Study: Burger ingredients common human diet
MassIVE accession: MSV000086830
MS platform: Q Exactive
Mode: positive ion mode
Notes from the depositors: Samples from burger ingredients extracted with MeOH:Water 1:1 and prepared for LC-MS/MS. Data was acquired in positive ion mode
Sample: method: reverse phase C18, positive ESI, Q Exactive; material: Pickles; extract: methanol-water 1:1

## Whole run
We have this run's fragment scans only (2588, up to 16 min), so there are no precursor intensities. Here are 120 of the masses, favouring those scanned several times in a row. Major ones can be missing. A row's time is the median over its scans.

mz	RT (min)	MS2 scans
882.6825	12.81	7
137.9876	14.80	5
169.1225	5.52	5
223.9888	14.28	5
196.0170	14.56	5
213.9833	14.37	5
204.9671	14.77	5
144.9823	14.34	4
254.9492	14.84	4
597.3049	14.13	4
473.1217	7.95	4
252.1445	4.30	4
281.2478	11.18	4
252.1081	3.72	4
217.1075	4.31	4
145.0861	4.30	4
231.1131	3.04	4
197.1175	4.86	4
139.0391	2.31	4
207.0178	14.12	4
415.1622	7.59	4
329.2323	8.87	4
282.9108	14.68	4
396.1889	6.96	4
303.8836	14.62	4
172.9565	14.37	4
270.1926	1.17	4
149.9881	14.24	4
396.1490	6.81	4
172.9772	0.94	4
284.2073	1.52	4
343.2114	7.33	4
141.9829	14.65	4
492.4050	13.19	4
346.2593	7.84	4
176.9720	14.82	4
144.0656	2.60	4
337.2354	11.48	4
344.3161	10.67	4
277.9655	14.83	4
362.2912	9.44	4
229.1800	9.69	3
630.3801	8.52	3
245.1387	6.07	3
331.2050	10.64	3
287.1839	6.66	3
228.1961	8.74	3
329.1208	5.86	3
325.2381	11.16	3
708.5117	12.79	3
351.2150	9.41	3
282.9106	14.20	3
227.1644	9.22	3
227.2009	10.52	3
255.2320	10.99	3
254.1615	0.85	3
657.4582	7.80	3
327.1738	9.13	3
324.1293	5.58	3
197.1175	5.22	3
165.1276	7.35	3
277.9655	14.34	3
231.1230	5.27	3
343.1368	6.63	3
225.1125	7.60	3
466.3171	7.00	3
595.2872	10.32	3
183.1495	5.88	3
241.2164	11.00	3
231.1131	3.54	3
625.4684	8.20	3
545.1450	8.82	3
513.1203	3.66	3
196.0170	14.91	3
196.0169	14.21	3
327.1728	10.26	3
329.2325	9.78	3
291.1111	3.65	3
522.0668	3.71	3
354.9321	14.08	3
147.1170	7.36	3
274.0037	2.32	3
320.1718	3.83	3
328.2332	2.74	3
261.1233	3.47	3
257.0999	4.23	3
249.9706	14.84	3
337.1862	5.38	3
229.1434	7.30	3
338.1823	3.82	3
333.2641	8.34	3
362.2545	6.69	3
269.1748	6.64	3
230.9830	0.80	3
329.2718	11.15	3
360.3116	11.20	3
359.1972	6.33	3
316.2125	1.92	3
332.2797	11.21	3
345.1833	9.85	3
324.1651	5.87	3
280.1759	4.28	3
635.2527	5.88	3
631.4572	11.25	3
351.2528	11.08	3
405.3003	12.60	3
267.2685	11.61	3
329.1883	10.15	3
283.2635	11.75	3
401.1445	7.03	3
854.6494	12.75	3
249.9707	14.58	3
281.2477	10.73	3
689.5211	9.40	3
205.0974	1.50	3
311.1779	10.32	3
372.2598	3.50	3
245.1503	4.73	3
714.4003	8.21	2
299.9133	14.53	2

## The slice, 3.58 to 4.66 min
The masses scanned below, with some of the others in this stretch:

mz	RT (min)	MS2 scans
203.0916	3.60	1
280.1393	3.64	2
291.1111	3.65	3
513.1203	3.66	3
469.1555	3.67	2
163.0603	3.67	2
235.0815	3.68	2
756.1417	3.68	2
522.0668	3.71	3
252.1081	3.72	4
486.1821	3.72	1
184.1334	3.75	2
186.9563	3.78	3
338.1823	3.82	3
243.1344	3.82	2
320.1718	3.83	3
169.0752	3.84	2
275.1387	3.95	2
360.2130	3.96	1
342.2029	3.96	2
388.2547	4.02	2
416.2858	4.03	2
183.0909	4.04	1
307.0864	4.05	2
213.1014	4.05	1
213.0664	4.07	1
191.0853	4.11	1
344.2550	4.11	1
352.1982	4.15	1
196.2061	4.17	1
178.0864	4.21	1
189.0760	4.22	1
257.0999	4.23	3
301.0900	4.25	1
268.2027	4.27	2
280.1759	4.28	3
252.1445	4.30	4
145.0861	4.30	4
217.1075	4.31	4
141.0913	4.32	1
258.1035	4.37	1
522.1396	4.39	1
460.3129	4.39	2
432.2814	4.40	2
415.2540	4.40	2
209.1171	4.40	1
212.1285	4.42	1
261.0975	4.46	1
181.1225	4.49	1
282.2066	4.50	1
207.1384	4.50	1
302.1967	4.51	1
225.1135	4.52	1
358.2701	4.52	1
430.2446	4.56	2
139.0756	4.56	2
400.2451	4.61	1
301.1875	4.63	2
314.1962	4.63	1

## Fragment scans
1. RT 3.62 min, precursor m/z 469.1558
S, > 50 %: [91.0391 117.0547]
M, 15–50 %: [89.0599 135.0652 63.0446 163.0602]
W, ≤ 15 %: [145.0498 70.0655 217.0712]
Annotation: Ion formula probably C18H29O14+.
Peak assignments:
- 63.0446 C2H7O2+
- 89.0599 C4H9O2+
- 91.0391 C3H7O3+
- 117.0547 C5H9O3+
- 135.0652 C5H11O4+
- 145.0498 C6H9O4+
- 163.0602 C6H11O5+

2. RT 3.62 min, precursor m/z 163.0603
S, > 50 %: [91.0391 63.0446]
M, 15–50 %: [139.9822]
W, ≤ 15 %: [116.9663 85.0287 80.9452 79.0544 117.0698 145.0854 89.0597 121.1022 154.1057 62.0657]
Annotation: Ion formula C6H11O5+; adduct and structure open.
Peak assignments:
- 63.0446 C2H7O2+
- 85.0287 C4H5O2+
- 89.0597 C4H9O2+
- 91.0391 C3H7O3+

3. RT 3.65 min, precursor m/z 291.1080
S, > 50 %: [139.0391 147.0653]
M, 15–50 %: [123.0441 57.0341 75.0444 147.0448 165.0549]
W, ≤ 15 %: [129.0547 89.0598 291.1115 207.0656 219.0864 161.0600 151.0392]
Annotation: Ion formula probably C12H19O8+.
Peak assignments:
- 57.0341 C3H5O+
- 75.0444 C3H7O2+
- 89.0598 C4H9O2+
- 123.0441 C7H7O2+
- 129.0547 C6H9O3+
- 139.0391 C7H7O3+
- 147.0448 C9H7O2+
- 147.0653 C6H11O4+
- 165.0549 C9H9O3+
- 207.0656 C11H11O4+
- 219.0864 C9H15O6+

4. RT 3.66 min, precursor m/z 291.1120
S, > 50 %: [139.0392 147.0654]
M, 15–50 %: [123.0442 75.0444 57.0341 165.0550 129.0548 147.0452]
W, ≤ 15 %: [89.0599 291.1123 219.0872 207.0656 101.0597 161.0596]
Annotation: Small ions: 147.0654 C6H11O4+, 139.0392 C7H7O3+, 129.0548 C6H9O3+, 123.0442 C7H7O2+, 89.0599 C4H9O2+, 75.0444 C3H7O2+, 57.0341 C3H5O+. Candidate ion formulas, none certain: C10H19N4O4S+ 0.10. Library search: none.

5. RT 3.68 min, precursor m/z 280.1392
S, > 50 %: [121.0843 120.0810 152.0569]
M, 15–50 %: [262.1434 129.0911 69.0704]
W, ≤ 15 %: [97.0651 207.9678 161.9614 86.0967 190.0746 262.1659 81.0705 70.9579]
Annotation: Small ions: 129.0911 C7H13O2+, 97.0651 C6H9O+, 86.0967 C5H12N+, 69.0704 C5H9+. Formula: undetermined. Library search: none.

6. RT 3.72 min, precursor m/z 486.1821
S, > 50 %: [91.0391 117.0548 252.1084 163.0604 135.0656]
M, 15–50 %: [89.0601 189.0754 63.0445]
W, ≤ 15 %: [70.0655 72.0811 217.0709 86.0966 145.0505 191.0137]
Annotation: Ion formula probably C18H32NO14+. Likely class: Carboxylic acids and derivatives.
Peak assignments:
- 63.0445 C2H7O2+
- 89.0601 C4H9O2+
- 91.0391 C3H7O3+
- 117.0548 C5H9O3+
- 135.0656 C5H11O4+
- 145.0505 C6H9O4+
- 163.0604 C6H11O5+
- 189.0754 C8H13O5+
- 217.0709 C9H13O6+
- 252.1084 C9H18NO7+

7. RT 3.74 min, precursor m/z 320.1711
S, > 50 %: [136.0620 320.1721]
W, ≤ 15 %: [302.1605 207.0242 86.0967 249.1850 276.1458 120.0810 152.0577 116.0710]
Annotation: Ion C15H22N5O3+, likely [M+H]+ of C15H21N5O3; structure open.
Peak assignments:
- 136.0620 C5H6N5+
- 302.1605 C15H20N5O2+
- 320.1721 C15H22N5O3+ (precursor)
Ranked candidates for C15H21N5O3 [M+H]+:
- O=C(O)CCCCCCCCC(=O)Nc1ncnc2nc[nH]c12 (in silico) 22%
- something else 78%

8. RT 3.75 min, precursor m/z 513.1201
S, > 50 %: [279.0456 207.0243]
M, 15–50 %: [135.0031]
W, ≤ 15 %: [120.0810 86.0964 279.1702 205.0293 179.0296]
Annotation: Small ions: 120.0810 C8H10N+, 86.0964 C5H12N+. Formula: undetermined. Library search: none.

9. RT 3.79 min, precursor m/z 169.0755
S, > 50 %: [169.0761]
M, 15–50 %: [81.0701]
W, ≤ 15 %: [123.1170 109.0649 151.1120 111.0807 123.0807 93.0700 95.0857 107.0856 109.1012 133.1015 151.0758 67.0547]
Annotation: Small ions: 123.0807 C8H11O+, 111.0807 C7H11O+, 109.0649 C7H9O+, 95.0857 C7H11+, 93.0700 C7H9+, 67.0547 C5H7+. Formula: undetermined. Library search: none.

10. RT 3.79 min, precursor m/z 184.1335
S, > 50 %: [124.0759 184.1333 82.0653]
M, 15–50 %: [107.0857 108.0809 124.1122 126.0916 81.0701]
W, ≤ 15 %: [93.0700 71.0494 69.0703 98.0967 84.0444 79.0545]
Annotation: Ion formula C10H18NO2+; adduct and structure open.
Peak assignments:
- 69.0703 C5H9+
- 71.0494 C4H7O+
- 79.0545 C6H7+
- 81.0701 C6H9+
- 82.0653 C5H8N+
- 84.0444 C4H6NO+
- 93.0700 C7H9+
- 98.0967 C6H12N+
- 107.0857 C8H11+
- 108.0809 C7H10N+
- 124.0759 C7H10NO+
- 124.1122 C8H14N+
- 126.0916 C7H12NO+
- 184.1333 C10H18NO2+ (precursor)

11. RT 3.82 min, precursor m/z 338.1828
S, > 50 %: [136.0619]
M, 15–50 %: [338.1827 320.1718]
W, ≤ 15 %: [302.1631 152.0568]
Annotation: Ion C15H24N5O4+, likely [M+H]+ of C15H23N5O4; structure open.
Peak assignments:
- 136.0619 C5H6N5+
- 320.1718 C15H22N5O3+
- 338.1827 C15H24N5O4+ (precursor)

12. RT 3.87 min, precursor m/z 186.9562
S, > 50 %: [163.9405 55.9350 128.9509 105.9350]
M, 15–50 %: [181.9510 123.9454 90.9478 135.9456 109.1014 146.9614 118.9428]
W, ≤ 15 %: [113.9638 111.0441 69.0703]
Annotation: Reads as inorganic or metal-containing ion.

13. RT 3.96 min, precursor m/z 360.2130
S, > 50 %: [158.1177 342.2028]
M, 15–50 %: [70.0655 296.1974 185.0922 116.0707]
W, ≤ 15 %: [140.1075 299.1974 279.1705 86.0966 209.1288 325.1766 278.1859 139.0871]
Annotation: Ion C16H30N3O6+, likely [M+H]+ of C16H29N3O6; structure open. Likely class: Carboxylic acids and derivatives.
Peak assignments:
- 70.0655 C4H8N+
- 86.0966 C5H12N+
- 116.0707 C5H10NO2+
- 139.0871 C7H11N2O+
- 140.1075 C8H14NO+
- 158.1177 C8H16NO2+
- 185.0922 C8H13N2O3+
- 209.1288 C11H17N2O2+
- 278.1859 C15H24N3O2+
- 279.1705 C15H23N2O3+
- 296.1974 C15H26N3O3+
- 299.1974 C15H27N2O4+
- 325.1766 C16H25N2O5+
- 342.2028 C16H28N3O5+

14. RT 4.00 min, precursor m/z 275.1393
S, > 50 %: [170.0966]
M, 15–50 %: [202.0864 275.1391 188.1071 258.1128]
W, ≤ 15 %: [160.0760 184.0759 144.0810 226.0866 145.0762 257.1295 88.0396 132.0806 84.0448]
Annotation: Ion C15H19N2O3+, likely [M+H]+ of C15H18N2O3; structure open.
Peak assignments:
- 84.0448 C4H6NO+
- 88.0396 C3H6NO2+
- 132.0806 C9H10N+
- 144.0810 C10H10N+
- 145.0762 C9H9N2+
- 160.0760 C10H10NO+
- 170.0966 C12H12N+
- 184.0759 C12H10NO+
- 188.1071 C12H14NO+
- 202.0864 C12H12NO2+
- 226.0866 C14H12NO2+
- 257.1295 C15H17N2O2+
- 258.1128 C15H16NO3+
- 275.1391 C15H19N2O3+ (precursor)
Ranked candidates for C15H18N2O3 [M+H]+:
- COC(=O)C1Cc2c([nH]c3ccccc23)C(C(C)O)N1 (in silico) 12%
- something else 88%

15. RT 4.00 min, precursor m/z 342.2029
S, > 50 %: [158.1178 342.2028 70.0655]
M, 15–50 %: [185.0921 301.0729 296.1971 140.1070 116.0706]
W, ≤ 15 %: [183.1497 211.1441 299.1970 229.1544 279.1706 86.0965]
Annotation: Comes out with scan 13, and together they fit one molecule, C16H29N3O6, as [M+H]+ there and [M+H-H2O]+ here. The ion is then C16H28N3O5+.
Peak assignments:
- 70.0655 C4H8N+
- 86.0965 C5H12N+
- 116.0706 C5H10NO2+
- 140.1070 C8H14NO+
- 158.1178 C8H16NO2+
- 183.1497 C10H19N2O+
- 185.0921 C8H13N2O3+
- 211.1441 C11H19N2O2+
- 229.1544 C11H21N2O3+
- 279.1706 C15H23N2O3+
- 296.1971 C15H26N3O3+
- 299.1970 C15H27N2O4+
- 342.2028 C16H28N3O5+ (precursor)

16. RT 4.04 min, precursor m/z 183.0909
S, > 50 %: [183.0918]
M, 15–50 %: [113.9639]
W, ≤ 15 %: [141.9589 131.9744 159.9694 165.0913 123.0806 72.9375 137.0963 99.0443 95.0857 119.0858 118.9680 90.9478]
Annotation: Small ions: 137.0963 C9H13O+, 123.0806 C8H11O+, 119.0858 C9H11+. Formula: undetermined. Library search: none.

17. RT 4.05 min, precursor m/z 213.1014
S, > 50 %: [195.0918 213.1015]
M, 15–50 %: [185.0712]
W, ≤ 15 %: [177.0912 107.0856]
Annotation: Ion C13H13N2O+, likely [M+H]+ of C13H12N2O; structure open.
Peak assignments:
- 185.0712 C11H9N2O+
- 195.0918 C13H11N2+
- 213.1015 C13H13N2O+ (precursor)
Ranked candidates for C13H12N2O [M+H]+:
- Cordysinin C, CC(O)c1nccc2c1[nH]c1ccccc12 28%
- 1-(9H-pyrido[3,4-b]indol-3-yl)ethanol, CC(O)c1cc2c(cn1)[nH]c1ccccc12 6%
- 2-(9H-beta-Carbolin-1-yl)ethanol, OCCc1nccc2c1[nH]c1ccccc12 5%
- something else 61%

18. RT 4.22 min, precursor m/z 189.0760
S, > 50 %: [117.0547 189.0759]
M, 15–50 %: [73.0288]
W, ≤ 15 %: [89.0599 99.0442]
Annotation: Level 4: C8H13O5+.
Peak assignments:
- 73.0288 C3H5O2+
- 117.0547 C5H9O3+
- 189.0759 C8H13O5+ (precursor)

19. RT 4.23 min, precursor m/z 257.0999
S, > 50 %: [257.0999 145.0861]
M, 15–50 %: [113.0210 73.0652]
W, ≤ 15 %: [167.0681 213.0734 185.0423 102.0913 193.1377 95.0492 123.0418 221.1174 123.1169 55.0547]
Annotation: Ion C10H18NaO6+, likely [M+Na]+ of C10H18O6; structure open. Likely class: Carboxylic acids and derivatives.
Peak assignments:
- 73.0652 C4H9O+
- 95.0492 C6H7O+
- 113.0210 C3H6NaO3+
- 123.0418 C5H8NaO2+
- 145.0861 C7H13O3+
- 167.0681 C7H12NaO3+
- 185.0423 C6H10NaO5+
- 213.0734 C8H14NaO5+
- 257.0999 C10H18NaO6+ (precursor)

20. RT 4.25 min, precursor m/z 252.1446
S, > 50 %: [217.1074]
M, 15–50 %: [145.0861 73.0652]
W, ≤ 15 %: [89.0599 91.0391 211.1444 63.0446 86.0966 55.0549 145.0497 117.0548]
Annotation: Elutes with scan 19, and together they fit one molecule, C10H18O6, as [M+Na]+ there and [M+NH4]+ here. The ion is then C10H22NO6+.
Peak assignments:
- 73.0652 C4H9O+
- 89.0599 C4H9O2+
- 91.0391 C3H7O3+
- 145.0861 C7H13O3+
- 217.1074 C10H17O5+

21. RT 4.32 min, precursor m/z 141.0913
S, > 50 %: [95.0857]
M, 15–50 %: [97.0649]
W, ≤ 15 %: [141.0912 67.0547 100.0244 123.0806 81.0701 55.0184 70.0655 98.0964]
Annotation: Ion formula probably C8H13O2+. The call may need more than this one scan.
Peak assignments:
- 67.0547 C5H7+
- 95.0857 C7H11+
- 97.0649 C6H9O+
- 123.0806 C8H11O+
- 141.0912 C8H13O2+ (precursor)

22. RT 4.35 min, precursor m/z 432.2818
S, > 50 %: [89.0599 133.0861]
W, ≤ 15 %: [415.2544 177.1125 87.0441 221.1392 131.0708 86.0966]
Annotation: Likely Nonaethylene glycol, OCCOCCOCCOCCOCCOCCOCCOCCOCCO (C18H38O10, [M+NH4]+).
Peak assignments:
- 87.0441 C4H7O2+
- 89.0599 C4H9O2+
- 177.1125 C8H17O4+
- 415.2544 C18H39O10+
Ranked candidates for C18H38O10 [M+NH4]+:
- Nonaethylene glycol, OCCOCCOCCOCCOCCOCCOCCOCCOCCO 88%
- something else 12%

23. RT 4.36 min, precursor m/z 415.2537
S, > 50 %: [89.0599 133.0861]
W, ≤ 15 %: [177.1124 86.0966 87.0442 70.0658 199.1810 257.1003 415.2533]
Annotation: Appears at about the same time as scan 22, and together they fit one molecule, C18H38O10, as [M+NH4]+ there and [M+H]+ here. Tentative: Nonaethylene glycol (C18H38O10, [M+H]+), OCCOCCOCCOCCOCCOCCOCCOCCOCCO, or a close isomer.
Peak assignments:
- 87.0442 C4H7O2+
- 89.0599 C4H9O2+
- 177.1124 C8H17O4+
- 415.2533 C18H39O10+ (precursor)

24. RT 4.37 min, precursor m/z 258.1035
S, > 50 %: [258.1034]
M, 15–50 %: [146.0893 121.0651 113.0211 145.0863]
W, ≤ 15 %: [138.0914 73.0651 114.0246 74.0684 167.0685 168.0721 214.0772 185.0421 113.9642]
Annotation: Ion formula probably C10H18NaO6+. What was isolated is the M+1 isotope of that ion.

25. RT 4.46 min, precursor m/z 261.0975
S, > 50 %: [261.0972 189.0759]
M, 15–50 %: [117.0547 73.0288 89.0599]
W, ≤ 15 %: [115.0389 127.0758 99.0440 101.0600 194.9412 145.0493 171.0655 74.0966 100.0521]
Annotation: Ion C11H17O7+, likely [M+H]+ of C11H16O7; structure open.
Peak assignments:
- 73.0288 C3H5O2+
- 89.0599 C4H9O2+
- 99.0440 C5H7O2+
- 101.0600 C5H9O2+
- 115.0389 C5H7O3+
- 117.0547 C5H9O3+
- 127.0758 C7H11O2+
- 145.0493 C6H9O4+
- 171.0655 C8H11O4+
- 189.0759 C8H13O5+
- 261.0972 C11H17O7+ (precursor)
Ranked candidates for C11H16O7 [M+H]+:
- CC1OC(=O)C(C)OC(=O)C(C)OC(=O)C(C)O1 (in silico) 19%
- something else 81%

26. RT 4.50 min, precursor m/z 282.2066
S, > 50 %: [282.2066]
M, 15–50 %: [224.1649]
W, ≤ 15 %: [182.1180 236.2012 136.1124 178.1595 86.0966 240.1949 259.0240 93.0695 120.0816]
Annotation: C16H28NO3+ fits the precursor's mass; [M+H]+ of C16H27NO3. Structure not assigned.
Peak assignments:
- 86.0966 C5H12N+
- 136.1124 C9H14N+
- 178.1595 C12H20N+
- 182.1180 C10H16NO2+
- 224.1649 C13H22NO2+
- 236.2012 C15H26NO+
- 282.2066 C16H28NO3+ (precursor)

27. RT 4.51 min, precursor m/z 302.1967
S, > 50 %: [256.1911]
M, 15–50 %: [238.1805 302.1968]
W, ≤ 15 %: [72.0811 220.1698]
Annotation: Ion C15H28NO5+, likely [M+H]+ of C15H27NO5; structure open.
Peak assignments:
- 238.1805 C14H24NO2+
- 256.1911 C14H26NO3+
- 302.1968 C15H28NO5+ (precursor)

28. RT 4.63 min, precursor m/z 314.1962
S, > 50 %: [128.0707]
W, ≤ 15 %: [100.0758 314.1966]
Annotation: Ion formula C16H28NO5+; adduct and structure open.
Peak assignments:
- 100.0758 C5H10NO+
- 128.0707 C6H10NO2+
- 314.1966 C16H28NO5+ (precursor)

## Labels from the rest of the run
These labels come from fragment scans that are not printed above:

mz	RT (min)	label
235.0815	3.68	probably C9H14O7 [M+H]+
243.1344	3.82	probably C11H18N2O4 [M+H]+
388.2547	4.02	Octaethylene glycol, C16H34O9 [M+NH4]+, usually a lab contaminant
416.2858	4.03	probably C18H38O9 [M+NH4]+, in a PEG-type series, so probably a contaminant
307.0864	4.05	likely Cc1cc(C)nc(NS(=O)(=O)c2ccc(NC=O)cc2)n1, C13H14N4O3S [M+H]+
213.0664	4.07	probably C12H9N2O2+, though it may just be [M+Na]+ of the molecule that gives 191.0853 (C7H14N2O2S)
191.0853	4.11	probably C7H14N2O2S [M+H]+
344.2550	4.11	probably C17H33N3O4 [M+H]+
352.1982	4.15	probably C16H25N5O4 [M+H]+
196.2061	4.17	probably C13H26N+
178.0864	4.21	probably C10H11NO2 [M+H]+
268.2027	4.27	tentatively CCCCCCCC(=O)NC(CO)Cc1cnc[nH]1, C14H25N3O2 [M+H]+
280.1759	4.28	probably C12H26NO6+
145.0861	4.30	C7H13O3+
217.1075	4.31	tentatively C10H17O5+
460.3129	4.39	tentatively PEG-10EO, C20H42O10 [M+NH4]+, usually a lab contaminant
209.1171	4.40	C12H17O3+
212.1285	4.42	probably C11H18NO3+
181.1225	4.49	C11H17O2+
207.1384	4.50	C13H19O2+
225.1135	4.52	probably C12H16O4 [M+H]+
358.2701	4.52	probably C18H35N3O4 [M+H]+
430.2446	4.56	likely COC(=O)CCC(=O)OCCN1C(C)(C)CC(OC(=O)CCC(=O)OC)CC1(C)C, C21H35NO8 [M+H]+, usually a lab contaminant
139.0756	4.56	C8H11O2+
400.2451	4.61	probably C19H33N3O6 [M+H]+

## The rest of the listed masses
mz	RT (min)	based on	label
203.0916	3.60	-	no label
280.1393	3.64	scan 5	no label
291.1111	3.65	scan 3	tentatively C12H19O8+
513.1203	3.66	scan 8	no label
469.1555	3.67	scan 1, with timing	probably [2M+H]+ of the molecule that gives 235.0815 (C9H14O7)
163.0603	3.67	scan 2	C6H11O5+
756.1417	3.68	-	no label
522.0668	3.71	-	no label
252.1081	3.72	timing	probably [M+NH4]+ of the molecule that gives 235.0815 (C9H14O7)
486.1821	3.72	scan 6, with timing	probably [2M+NH4]+ of the molecule that gives 235.0815 (C9H14O7)
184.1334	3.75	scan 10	C10H18NO2+
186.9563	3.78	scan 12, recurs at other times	probably an inorganic or metal-containing ion (perhaps background, or a peak's tail)
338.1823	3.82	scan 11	probably C15H23N5O4 [M+H]+
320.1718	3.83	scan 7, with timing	probably [M+H-H2O]+ of the molecule that gives 338.1823 (C15H23N5O4)
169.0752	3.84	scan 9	no label
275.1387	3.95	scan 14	probably C15H18N2O3 [M+H]+
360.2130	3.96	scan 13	probably C16H29N3O6 [M+H]+
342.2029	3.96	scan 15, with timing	probably [M+H-H2O]+ of the molecule that gives 360.2130 (C16H29N3O6)
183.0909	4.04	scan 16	no label
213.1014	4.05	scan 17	probably C13H12N2O [M+H]+
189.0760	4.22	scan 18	C8H13O5+
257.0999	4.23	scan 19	probably C10H18O6 [M+Na]+
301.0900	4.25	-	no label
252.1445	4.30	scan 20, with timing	probably [M+NH4]+ of the molecule that gives 257.0999 (C10H18O6)
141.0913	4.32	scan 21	tentatively C8H13O2+
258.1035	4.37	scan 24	perhaps an isotope peak of C10H18NaO6+
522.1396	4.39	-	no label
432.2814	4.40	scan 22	likely Nonaethylene glycol, C18H38O10 [M+NH4]+, usually a lab contaminant
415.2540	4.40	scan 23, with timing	probably [M+H]+ of the molecule that gives 432.2814 (likely Nonaethylene glycol), usually a lab contaminant
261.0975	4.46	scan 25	probably C11H16O7 [M+H]+
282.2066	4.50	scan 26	probably C16H27NO3 [M+H]+
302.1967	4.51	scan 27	probably C15H27NO5 [M+H]+
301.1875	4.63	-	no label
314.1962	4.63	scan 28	C16H28NO5+

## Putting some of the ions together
- At 3.68 min, 4 masses probably come from one molecule, C9H14O7: 235.0815 [M+H]+, 252.1081 [M+NH4]+, 469.1555 [2M+H]+ and 486.1821 [2M+NH4]+.
- At 3.82 min, 2 masses probably come from one molecule, C15H23N5O4: 338.1823 [M+H]+ and 320.1718 [M+H-H2O]+.
- At 3.96 min, 2 masses probably come from one molecule, C16H29N3O6: 360.2130 [M+H]+ and 342.2029 [M+H-H2O]+.
- At 4.23 min, 2 masses probably come from one molecule, C10H18O6: 257.0999 [M+Na]+ and 252.1445 [M+NH4]+.
- At 4.40 min, 2 masses probably come from one molecule, likely Nonaethylene glycol (C18H38O10), usually a lab contaminant: 432.2814 [M+NH4]+ and 415.2540 [M+H]+.